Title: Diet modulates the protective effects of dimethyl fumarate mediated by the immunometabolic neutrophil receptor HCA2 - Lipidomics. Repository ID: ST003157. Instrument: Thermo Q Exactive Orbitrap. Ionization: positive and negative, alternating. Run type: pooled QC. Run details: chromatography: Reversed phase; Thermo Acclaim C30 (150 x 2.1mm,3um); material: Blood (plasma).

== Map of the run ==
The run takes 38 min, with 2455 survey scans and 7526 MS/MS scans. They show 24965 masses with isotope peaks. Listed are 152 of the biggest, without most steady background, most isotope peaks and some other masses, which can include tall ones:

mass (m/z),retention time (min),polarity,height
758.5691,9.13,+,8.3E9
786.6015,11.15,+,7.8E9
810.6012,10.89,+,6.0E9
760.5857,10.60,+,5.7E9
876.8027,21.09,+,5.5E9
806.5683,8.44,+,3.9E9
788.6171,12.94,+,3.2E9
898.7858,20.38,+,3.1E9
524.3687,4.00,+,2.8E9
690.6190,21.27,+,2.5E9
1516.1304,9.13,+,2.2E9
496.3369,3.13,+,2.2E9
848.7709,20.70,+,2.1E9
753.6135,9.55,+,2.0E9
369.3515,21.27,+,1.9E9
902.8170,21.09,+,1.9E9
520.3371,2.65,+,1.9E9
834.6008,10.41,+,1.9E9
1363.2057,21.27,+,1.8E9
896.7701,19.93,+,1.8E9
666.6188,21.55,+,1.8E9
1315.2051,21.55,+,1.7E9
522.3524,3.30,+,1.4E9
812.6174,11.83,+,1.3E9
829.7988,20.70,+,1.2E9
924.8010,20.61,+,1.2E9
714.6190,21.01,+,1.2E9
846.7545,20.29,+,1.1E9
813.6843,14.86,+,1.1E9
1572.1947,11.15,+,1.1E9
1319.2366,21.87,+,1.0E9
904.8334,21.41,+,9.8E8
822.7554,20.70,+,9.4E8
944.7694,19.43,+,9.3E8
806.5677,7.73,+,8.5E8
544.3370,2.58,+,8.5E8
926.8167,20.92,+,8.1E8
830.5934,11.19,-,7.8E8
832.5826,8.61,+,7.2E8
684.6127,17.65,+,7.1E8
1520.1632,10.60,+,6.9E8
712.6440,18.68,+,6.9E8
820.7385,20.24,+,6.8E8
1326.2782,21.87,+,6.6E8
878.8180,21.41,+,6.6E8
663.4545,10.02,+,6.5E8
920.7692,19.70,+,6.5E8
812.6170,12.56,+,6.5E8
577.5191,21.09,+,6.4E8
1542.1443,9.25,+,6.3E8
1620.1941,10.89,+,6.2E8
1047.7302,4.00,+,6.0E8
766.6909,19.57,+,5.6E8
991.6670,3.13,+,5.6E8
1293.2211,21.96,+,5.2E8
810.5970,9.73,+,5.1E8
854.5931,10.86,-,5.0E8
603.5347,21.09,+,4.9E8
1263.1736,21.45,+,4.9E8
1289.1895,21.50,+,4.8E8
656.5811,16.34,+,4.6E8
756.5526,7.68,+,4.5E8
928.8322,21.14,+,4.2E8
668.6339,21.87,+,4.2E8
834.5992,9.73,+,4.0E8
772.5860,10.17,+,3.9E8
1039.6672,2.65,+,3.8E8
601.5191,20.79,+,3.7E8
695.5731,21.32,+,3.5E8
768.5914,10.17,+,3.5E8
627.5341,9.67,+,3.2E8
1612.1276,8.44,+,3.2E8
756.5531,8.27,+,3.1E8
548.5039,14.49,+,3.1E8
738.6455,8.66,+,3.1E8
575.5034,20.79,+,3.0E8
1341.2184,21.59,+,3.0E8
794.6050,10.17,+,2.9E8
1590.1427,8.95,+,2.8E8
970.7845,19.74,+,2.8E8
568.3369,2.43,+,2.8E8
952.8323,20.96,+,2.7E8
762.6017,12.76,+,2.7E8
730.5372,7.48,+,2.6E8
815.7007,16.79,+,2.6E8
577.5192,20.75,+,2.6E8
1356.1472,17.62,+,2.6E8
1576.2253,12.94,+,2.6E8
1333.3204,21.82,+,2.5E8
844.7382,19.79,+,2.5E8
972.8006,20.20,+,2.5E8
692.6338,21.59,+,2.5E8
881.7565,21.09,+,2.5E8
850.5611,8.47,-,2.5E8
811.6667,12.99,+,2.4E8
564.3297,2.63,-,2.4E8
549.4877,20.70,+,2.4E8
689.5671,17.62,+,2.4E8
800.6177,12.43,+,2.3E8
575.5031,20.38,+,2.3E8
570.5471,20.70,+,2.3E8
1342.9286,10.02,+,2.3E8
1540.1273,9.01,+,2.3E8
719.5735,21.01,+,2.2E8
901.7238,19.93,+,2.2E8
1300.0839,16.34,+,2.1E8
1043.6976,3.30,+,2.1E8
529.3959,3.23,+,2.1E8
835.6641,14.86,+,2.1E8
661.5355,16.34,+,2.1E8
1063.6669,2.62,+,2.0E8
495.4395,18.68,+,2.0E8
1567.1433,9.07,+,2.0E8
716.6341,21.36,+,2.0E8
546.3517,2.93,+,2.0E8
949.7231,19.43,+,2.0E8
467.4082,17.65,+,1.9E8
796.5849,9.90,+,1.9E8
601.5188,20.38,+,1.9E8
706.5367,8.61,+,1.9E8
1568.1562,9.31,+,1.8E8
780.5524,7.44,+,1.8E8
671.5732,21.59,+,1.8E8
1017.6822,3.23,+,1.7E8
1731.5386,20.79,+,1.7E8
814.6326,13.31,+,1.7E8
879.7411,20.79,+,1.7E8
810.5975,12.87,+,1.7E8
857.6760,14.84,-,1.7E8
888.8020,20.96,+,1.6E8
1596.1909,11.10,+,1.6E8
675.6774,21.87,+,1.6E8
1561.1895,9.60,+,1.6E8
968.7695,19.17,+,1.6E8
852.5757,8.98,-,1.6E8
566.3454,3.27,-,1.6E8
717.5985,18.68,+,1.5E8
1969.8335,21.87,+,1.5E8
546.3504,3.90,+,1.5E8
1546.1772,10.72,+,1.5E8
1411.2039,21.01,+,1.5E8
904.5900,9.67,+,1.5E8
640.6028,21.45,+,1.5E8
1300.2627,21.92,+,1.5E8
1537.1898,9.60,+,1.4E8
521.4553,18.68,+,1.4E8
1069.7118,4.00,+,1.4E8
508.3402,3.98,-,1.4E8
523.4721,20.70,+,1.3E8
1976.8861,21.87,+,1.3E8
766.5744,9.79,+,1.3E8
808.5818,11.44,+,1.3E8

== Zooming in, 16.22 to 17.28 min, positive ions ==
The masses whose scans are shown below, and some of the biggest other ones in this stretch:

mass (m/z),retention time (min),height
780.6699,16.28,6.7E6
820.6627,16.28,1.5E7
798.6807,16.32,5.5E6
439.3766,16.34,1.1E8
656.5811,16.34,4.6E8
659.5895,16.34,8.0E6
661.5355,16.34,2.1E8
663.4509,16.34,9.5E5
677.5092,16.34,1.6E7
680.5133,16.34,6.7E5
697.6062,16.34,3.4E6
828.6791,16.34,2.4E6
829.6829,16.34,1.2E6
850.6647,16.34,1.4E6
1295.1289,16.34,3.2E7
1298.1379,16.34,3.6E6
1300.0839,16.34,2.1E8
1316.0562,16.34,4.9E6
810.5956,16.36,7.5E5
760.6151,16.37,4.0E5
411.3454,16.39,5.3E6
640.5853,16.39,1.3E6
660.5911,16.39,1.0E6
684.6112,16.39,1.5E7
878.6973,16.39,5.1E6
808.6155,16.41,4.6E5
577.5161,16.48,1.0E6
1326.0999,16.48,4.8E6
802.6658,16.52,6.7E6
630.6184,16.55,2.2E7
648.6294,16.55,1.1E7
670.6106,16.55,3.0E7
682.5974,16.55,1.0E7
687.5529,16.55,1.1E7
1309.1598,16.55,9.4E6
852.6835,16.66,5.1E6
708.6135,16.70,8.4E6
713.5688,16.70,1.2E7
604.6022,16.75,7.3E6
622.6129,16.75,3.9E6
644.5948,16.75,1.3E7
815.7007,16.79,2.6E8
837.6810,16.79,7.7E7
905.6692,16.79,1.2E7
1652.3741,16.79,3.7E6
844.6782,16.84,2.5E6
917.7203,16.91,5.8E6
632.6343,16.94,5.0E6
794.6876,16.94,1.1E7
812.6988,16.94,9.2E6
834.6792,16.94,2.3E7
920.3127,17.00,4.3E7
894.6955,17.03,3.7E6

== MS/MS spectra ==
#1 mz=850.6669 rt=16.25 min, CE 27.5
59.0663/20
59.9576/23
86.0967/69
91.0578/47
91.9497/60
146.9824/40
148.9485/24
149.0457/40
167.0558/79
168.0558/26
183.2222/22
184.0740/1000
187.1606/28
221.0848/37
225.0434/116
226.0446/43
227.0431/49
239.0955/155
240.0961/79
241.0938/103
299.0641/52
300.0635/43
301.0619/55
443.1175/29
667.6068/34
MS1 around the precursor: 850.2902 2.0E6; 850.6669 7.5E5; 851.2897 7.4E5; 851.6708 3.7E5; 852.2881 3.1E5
Tentatively the lipid PC O-42:5 (C50H92NO7P, [M+H]+). The spectrum may be mixed.
Fragment ions: 301.0619: C16H14O4P+; 300.0635: C12H15NO6P+; 239.0955: C15H13NO2+•; 225.0434: C13H7NO3+•; 184.0740: C5H15NO4P+; 86.0967: C5H12N+

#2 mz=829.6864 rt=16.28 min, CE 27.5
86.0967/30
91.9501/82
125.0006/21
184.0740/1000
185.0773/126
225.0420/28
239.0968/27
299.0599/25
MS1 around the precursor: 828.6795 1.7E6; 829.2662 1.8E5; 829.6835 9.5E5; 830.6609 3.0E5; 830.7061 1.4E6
Likely the lipid PC O-40:2 (C48H94NO7P, [M+H]+). The selected precursor is its M+1 isotope peak.

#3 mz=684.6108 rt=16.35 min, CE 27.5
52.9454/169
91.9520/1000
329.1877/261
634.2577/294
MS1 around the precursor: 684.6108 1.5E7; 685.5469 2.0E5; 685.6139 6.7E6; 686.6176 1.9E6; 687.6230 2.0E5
Best ion formula, uncertain: C41H82NO6+. A better scan would help confirm this. Much of the strong signal is not assigned to this ion.

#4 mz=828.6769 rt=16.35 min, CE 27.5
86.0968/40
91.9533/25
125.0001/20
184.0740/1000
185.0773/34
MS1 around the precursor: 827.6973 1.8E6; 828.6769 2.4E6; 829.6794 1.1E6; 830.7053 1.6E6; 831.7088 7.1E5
Likely formula C48H94NO7P ([M+H]+, ion C48H95NO7P+).
Fragment ions: 184.0740: C5H15NO4P+

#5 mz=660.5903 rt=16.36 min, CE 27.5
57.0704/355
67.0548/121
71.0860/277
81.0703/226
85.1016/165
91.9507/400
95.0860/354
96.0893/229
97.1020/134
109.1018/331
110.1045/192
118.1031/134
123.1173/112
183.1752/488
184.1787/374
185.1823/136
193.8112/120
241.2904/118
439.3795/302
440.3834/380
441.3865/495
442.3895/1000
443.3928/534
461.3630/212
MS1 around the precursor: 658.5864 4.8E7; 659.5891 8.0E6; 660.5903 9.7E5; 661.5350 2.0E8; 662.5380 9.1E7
Fragments with one fitting formula: 123.1173 C9H15+, 109.1018 C8H13+, 97.1020 C7H13+, 95.0860 C7H11+, 85.1016 C6H13+, 81.0703 C6H9+, 71.0860 C5H11+, 67.0548 C5H7+, 57.0704 C4H9+. No confident formula. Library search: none.

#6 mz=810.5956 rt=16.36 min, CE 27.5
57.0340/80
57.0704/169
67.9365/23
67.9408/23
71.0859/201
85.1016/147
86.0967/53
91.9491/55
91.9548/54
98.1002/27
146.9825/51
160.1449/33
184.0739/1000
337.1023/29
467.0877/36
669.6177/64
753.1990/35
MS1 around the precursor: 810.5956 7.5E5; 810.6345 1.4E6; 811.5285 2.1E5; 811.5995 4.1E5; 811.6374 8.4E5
Likely formula C46H84NO8P ([M+H]+, ion C46H85NO8P+). Class: Glycerophospholipids. The spectrum may be mixed.
Fragment ions: 669.6177: C45H81O3+; 184.0739: C5H15NO4P+; 86.0967: C5H12N+; 85.1016: C6H13+; 71.0859: C5H11+; 57.0704: C4H9+; 57.0340: C3H5O+

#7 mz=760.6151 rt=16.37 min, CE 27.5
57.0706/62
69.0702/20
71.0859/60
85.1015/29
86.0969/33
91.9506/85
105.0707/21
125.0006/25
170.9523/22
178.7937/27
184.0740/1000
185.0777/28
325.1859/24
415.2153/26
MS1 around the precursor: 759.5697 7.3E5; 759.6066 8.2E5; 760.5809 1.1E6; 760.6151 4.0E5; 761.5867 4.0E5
Likely the lipid PC O-35:1 (C43H86NO7P, [M+H]+). The spectrum may be mixed.
Fragment ions: 184.0740: C5H15NO4P+; 71.0859: C5H11+; 57.0706: C4H9+

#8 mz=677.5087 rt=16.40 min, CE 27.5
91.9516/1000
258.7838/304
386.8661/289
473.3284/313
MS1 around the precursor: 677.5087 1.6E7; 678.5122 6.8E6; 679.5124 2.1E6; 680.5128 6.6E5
Ion formula C39H74KO6+; adduct and structure open. This ion alone may not settle the call. Much of the strong signal is not assigned to this ion.

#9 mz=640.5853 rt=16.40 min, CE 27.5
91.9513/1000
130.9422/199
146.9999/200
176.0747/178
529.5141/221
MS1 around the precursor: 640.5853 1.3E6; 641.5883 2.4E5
Reads as inorganic or metal-containing ion.

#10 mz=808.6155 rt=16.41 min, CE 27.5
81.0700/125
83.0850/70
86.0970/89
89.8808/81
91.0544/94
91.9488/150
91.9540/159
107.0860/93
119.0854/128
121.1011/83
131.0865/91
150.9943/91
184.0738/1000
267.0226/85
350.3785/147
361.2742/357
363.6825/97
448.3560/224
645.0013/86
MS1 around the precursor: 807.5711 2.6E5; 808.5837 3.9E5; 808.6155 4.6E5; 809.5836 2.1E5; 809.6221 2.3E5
Best ion formula, uncertain: C47H87NO7P+.
Fragment ions: 448.3560: C24H51NO4P+; 361.2742: C23H37O3+; 350.3785: C24H48N+; 184.0738: C5H15NO4P+; 131.0865: C10H11+; 121.1011: C9H13+; 119.0854: C9H11+; 107.0860: C8H11+; 91.0544: C7H7+; 86.0970: C5H12N+; 83.0850: C6H11+; 81.0700: C6H9+

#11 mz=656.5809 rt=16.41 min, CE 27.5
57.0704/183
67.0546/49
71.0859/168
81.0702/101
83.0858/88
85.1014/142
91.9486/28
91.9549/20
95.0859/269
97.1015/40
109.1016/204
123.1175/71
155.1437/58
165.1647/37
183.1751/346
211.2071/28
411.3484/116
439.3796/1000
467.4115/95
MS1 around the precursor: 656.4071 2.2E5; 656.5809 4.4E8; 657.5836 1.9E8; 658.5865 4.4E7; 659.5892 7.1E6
Elutes with scan 8, and the two masses fit one molecule, C39H74O6, as [M+K]+ there and [M+NH4]+ here. [M+NH4]+ of TG 36:0, C39H74O6 (rule-based lipid annotation). Sum composition; the individual chains are not resolved.
Fragment ions: 467.4115: C29H55O4+; 439.3796: C27H51O4+; 411.3484: C25H47O4+; 183.1751: C12H23O+; 155.1437: C10H19O+; 123.1175: C9H15+; 109.1016: C8H13+; 95.0859: C7H11+; 85.1014: C6H13+; 83.0858: C6H11+; 81.0702: C6H9+; 71.0859: C5H11+; 67.0546: C5H7+; 57.0704: C4H9+

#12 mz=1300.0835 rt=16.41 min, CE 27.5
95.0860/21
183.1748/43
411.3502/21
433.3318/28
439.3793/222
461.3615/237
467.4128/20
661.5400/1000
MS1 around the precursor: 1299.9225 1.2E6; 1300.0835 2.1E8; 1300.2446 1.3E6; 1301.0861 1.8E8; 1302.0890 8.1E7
Elutes with scan 11, and together they fit one molecule, C39H74O6, as [M+NH4]+ there and [2M+Na]+ here. The ion is then C78H148NaO12+.

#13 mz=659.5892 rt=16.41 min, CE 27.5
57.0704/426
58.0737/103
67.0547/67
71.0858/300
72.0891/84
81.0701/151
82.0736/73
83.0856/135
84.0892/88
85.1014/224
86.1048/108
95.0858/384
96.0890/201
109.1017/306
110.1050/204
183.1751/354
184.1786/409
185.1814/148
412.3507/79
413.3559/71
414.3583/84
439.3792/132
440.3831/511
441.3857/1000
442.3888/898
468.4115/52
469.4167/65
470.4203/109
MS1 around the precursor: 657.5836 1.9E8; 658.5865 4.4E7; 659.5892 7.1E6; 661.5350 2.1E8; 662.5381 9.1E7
Fragments with one fitting formula: 109.1017 C8H13+, 95.0858 C7H11+, 85.1014 C6H13+, 83.0856 C6H11+, 81.0701 C6H9+, 71.0858 C5H11+, 67.0547 C5H7+, 57.0704 C4H9+. No confident formula. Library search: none.

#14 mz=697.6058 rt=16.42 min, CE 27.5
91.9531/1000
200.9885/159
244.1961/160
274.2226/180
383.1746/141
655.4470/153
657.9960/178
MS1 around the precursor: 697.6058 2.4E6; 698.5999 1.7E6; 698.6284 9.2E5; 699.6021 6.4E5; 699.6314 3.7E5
Best ion formula, uncertain: C41H81N2O6+. This ion alone may not settle the call. Much of the strong signal is not assigned to this ion.

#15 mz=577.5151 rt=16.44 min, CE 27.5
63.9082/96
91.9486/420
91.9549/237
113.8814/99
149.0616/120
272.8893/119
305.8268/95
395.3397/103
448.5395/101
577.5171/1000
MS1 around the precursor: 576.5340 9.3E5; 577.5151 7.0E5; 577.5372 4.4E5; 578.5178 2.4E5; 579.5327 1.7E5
Reads as inorganic or metal-containing ion.

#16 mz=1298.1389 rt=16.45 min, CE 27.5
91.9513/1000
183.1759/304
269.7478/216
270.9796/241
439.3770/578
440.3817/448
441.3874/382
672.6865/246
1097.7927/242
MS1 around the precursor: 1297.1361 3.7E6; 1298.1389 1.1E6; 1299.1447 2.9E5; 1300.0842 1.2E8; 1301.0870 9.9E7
Best ion formula, uncertain: C82H153O10+. This ion alone may not settle the call. Much of the strong signal is not assigned to this ion.

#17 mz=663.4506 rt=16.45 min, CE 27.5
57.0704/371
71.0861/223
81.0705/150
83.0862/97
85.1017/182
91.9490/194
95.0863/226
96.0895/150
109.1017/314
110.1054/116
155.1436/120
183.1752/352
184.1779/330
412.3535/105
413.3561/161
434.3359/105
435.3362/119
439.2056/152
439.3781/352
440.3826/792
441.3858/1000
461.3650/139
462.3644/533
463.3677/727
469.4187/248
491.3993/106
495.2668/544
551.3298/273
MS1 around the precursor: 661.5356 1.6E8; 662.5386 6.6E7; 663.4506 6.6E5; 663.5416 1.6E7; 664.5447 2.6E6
Tentatively Tris(2,4-di-tert-butylphenyl)phosphate, CC(C)(C)c1ccc(OP(=O)(Oc2ccc(C(C)(C)C)cc2C(C)(C)C)Oc2ccc(C(C)(C)C)cc2C(C)(C)C)c(C(C)(C)C)c1 (C42H63O4P, [M+H]+). A better scan would help confirm this. The spectrum may be mixed.
Fragment ions: 551.3298: C34H48O4P+; 495.2668: C30H40O4P+; 439.2056: C26H32O4P+; 183.1752: C12H23O+; 155.1436: C10H19O+; 109.1017: C8H13+; 95.0863: C7H11+; 85.1017: C6H13+; 83.0862: C6H11+; 81.0705: C6H9+; 71.0861: C5H11+; 57.0704: C4H9+
Structure candidates for C42H63O4P [M+H]+, most likely first: 0.64 Tris(2,4-di-tert-butylphenyl)phosphate, CC(C)(C)c1ccc(OP(=O)(Oc2ccc(C(C)(C)C)cc2C(C)(C)C)Oc2ccc(C(C)(C)C)cc2C(C)(C)C)c(C(C)(C)C)c1; 0.06 tris(3,5-ditert-butylphenyl) phosphate, CC(C)(C)c1cc(OP(=O)(Oc2cc(C(C)(C)C)cc(C(C)(C)C)c2)Oc2cc(C(C)(C)C)cc(C(C)(C)C)c2)cc(C(C)(C)C)c1; 0.30 something else

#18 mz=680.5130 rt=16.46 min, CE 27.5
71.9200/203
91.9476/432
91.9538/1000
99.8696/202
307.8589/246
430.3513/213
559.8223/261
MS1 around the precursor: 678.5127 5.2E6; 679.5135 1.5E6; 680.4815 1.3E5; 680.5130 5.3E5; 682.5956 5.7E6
Reads as inorganic or metal-containing ion.

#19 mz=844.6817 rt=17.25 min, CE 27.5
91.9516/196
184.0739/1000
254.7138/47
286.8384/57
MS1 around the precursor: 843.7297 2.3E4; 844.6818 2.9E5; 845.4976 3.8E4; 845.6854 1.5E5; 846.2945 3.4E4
Likely formula C48H94NO8P ([M+H]+, ion C48H95NO8P+).
Fragment ions: 184.0739: C5H15NO4P+

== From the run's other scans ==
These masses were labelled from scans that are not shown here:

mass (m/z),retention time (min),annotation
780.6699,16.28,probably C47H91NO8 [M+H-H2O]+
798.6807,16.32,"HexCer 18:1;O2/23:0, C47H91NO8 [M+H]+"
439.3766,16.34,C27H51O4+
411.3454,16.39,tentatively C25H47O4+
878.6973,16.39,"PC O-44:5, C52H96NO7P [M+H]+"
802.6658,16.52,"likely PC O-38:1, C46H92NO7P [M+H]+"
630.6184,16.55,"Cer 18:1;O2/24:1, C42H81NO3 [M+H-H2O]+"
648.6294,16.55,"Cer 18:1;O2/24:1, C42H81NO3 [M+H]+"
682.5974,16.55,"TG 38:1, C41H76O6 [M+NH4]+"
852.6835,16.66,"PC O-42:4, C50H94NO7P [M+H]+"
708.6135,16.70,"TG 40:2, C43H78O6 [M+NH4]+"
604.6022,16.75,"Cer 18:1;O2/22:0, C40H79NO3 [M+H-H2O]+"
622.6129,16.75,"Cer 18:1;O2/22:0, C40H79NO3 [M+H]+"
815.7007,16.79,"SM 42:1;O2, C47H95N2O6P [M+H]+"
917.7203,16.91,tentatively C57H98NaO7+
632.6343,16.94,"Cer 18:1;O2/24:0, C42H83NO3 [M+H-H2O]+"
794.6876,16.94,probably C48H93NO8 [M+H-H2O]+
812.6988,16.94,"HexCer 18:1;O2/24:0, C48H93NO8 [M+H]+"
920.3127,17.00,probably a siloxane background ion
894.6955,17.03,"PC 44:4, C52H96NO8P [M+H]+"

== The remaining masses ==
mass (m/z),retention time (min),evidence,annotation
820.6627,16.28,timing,probably [M+Na]+ of the molecule that gives 798.6807 (HexCer 18:1;O2/23:0)
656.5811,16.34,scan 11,"TG 36:0, C39H74O6 [M+NH4]+"
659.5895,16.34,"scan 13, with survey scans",probably an isotope peak of 656.5811
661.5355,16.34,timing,probably [M+Na]+ of the molecule that gives 656.5811 (TG 36:0)
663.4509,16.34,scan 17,"tentatively Tris(2,4-di-tert-butylphenyl)phosphate, C42H63O4P [M+H]+ (the spectrum may be mixed), usually a lab contaminant"
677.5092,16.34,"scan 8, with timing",probably [M+K]+ of the molecule that gives 656.5811 (TG 36:0)
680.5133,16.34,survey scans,probably an isotope peak of 677.5092
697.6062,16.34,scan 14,tentatively C41H81N2O6+ (the spectrum may be mixed)
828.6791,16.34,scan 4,probably C48H94NO7P [M+H]+
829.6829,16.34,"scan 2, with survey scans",probably an isotope peak of 828.6791
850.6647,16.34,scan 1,"tentatively PC O-42:5, C50H92NO7P [M+H]+ (the spectrum may be mixed)"
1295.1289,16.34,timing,probably [2M+NH4]+ of the molecule that gives 656.5811 (TG 36:0)
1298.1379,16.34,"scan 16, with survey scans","probably an isotope peak of 1295.1289, and not the ion that its scan alone suggests"
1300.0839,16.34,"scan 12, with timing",probably [2M+Na]+ of the molecule that gives 656.5811 (TG 36:0)
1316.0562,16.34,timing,probably [2M+K]+ of the molecule that gives 656.5811 (TG 36:0)
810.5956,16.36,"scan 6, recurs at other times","probably C46H84NO8P [M+H]+ (the spectrum may be mixed) (perhaps background, or a peak's tail)"
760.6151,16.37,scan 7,"likely PC O-35:1, C43H86NO7P [M+H]+ (the spectrum may be mixed)"
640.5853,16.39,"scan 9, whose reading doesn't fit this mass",unassigned
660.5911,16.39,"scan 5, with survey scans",probably an isotope peak of 656.5811
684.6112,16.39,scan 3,tentatively C41H82NO6+ (the spectrum may be mixed)
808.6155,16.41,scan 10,tentatively C47H87NO7P+
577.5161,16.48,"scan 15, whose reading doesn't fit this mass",unassigned
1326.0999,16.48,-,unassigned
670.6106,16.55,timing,probably [M+Na]+ of the molecule that gives 648.6294 (Cer 18:1;O2/24:1)
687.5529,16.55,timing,probably [M+Na]+ of the molecule that gives 682.5974 (TG 38:1)
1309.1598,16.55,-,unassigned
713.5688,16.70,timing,probably [M+Na]+ of the molecule that gives 708.6135 (TG 40:2)
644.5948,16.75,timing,probably [M+Na]+ of the molecule that gives 622.6129 (Cer 18:1;O2/22:0)
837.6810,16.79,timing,probably [M+Na]+ of the molecule that gives 815.7007 (SM 42:1;O2)
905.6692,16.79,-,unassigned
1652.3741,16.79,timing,probably [2M+Na]+ of the molecule that gives 815.7007 (SM 42:1;O2)
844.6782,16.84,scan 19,probably C48H94NO8P [M+H]+
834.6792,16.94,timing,probably [M+Na]+ of the molecule that gives 812.6988 (HexCer 18:1;O2/24:0)

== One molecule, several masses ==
- At 16.32 min, 2 masses probably come from one molecule, HexCer 18:1;O2/23:0 (C47H91NO8): 798.6807 [M+H]+ and 820.6627 [M+Na]+.
- At 16.34 min, 6 masses probably come from one molecule, TG 36:0 (C39H74O6): 656.5811 [M+NH4]+, 661.5355 [M+Na]+, 677.5092 [M+K]+, 1300.0839 [2M+Na]+, 1295.1289 [2M+NH4]+ and 1316.0562 [2M+K]+.
- At 16.55 min, 2 masses probably come from one molecule, Cer 18:1;O2/24:1 (C42H81NO3): 648.6294 [M+H]+ and 670.6106 [M+Na]+.
- At 16.55 min, 2 masses probably come from one molecule, TG 38:1 (C41H76O6): 682.5974 [M+NH4]+ and 687.5529 [M+Na]+.
- At 16.70 min, 2 masses probably come from one molecule, TG 40:2 (C43H78O6): 708.6135 [M+NH4]+ and 713.5688 [M+Na]+.
- At 16.75 min, 2 masses probably come from one molecule, Cer 18:1;O2/22:0 (C40H79NO3): 622.6129 [M+H]+ and 644.5948 [M+Na]+.
- At 16.79 min, 3 masses probably come from one molecule, SM 42:1;O2 (C47H95N2O6P): 815.7007 [M+H]+, 837.6810 [M+Na]+ and 1652.3741 [2M+Na]+.
- At 16.94 min, 2 masses probably come from one molecule, HexCer 18:1;O2/24:0 (C48H93NO8): 812.6988 [M+H]+ and 834.6792 [M+Na]+.